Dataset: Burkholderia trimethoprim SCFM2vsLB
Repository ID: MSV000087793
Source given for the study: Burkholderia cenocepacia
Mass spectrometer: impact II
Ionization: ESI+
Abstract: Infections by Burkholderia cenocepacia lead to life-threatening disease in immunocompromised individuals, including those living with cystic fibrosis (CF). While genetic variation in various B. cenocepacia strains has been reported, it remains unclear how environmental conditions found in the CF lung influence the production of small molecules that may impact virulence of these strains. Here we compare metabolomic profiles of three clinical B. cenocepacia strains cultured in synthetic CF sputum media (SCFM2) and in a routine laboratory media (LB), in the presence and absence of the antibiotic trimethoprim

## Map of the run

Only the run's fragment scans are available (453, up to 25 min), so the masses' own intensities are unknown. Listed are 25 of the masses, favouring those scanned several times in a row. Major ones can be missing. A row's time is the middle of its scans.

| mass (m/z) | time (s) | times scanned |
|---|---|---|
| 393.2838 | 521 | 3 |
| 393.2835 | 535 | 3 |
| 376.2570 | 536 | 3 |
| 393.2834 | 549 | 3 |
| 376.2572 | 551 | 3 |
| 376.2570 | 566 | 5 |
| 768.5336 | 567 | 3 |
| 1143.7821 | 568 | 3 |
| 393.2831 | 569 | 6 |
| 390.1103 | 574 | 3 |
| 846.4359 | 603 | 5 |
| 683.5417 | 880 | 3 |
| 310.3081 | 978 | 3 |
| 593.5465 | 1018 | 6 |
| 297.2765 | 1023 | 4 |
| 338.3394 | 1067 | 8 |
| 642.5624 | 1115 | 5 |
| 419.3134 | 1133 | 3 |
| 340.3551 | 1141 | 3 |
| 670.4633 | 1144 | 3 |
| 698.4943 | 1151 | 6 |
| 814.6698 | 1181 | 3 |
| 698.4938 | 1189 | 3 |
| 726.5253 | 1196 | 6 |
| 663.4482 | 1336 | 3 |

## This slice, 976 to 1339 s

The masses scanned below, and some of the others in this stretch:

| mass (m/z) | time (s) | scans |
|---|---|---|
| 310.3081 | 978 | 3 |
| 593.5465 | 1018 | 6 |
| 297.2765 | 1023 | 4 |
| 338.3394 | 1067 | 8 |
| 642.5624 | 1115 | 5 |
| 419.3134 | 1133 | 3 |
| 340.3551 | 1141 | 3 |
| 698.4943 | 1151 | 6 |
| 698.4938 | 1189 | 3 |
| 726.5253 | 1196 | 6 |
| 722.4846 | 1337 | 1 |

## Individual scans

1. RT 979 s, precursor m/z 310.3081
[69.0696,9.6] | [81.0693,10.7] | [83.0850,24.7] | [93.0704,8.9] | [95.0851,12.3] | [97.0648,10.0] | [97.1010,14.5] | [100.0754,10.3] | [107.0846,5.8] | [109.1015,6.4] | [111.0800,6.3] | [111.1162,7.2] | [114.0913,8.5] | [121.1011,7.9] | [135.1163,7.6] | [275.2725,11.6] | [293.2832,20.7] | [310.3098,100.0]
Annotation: Assigned ions: 293.2832 C20H37O+, 97.1010 C7H13+, 95.0851 C7H11+, 83.0850 C6H11+. C20H40NO+; most likely C20H39NO as [M+H]+. No structure assigned.

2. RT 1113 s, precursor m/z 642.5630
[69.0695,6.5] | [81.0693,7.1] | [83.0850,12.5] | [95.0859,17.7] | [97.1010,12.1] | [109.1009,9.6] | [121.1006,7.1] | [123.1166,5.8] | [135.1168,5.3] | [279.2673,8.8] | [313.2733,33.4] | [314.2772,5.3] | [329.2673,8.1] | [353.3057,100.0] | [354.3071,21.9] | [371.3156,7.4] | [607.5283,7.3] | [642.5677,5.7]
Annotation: Small ions: 97.1010 C7H13+, 95.0859 C7H11+, 83.0850 C6H11+, 69.0695 C5H9+.

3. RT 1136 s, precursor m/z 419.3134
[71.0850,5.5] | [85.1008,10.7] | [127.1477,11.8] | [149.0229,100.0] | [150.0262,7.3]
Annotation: C26H43O4+; most likely C26H42O4 as [M+H]+. No structure assigned.

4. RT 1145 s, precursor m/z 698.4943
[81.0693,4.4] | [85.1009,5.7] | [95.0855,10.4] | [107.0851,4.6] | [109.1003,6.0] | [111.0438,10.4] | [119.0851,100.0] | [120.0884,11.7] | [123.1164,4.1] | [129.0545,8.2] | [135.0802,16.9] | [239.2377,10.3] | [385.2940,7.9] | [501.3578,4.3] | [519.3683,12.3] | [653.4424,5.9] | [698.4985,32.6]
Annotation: Ranked ion formulas (unconfirmed): C42H68NO7+ 0.11. Small ions: 85.1009 C6H13+.

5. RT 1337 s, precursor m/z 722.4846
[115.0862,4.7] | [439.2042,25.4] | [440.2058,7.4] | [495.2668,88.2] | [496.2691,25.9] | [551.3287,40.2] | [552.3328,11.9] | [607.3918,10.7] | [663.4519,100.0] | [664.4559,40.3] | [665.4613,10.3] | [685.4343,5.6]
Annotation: Assigned product ions: 663.4519 C42H64O4P+, 607.3918 C38H56O4P+, 551.3287 C34H48O4P+, 495.2668 C30H40O4P+, 439.2042 C26H32O4P+. Tentative composition C44H69NO5P+.

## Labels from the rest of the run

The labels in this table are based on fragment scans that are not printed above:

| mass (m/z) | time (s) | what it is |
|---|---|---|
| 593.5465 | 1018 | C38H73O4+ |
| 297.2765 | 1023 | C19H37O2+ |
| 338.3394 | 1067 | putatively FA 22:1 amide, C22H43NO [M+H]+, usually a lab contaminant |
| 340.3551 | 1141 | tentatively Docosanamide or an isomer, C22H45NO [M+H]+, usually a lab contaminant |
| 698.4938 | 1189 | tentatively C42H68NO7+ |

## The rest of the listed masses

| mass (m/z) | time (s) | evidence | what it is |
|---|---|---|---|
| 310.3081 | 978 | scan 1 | probably C20H39NO [M+H]+ |
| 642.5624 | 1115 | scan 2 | unknown |
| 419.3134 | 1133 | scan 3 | probably C26H42O4 [M+H]+ |
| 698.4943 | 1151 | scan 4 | unknown |
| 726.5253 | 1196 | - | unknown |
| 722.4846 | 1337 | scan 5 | tentatively C44H69NO5P+ |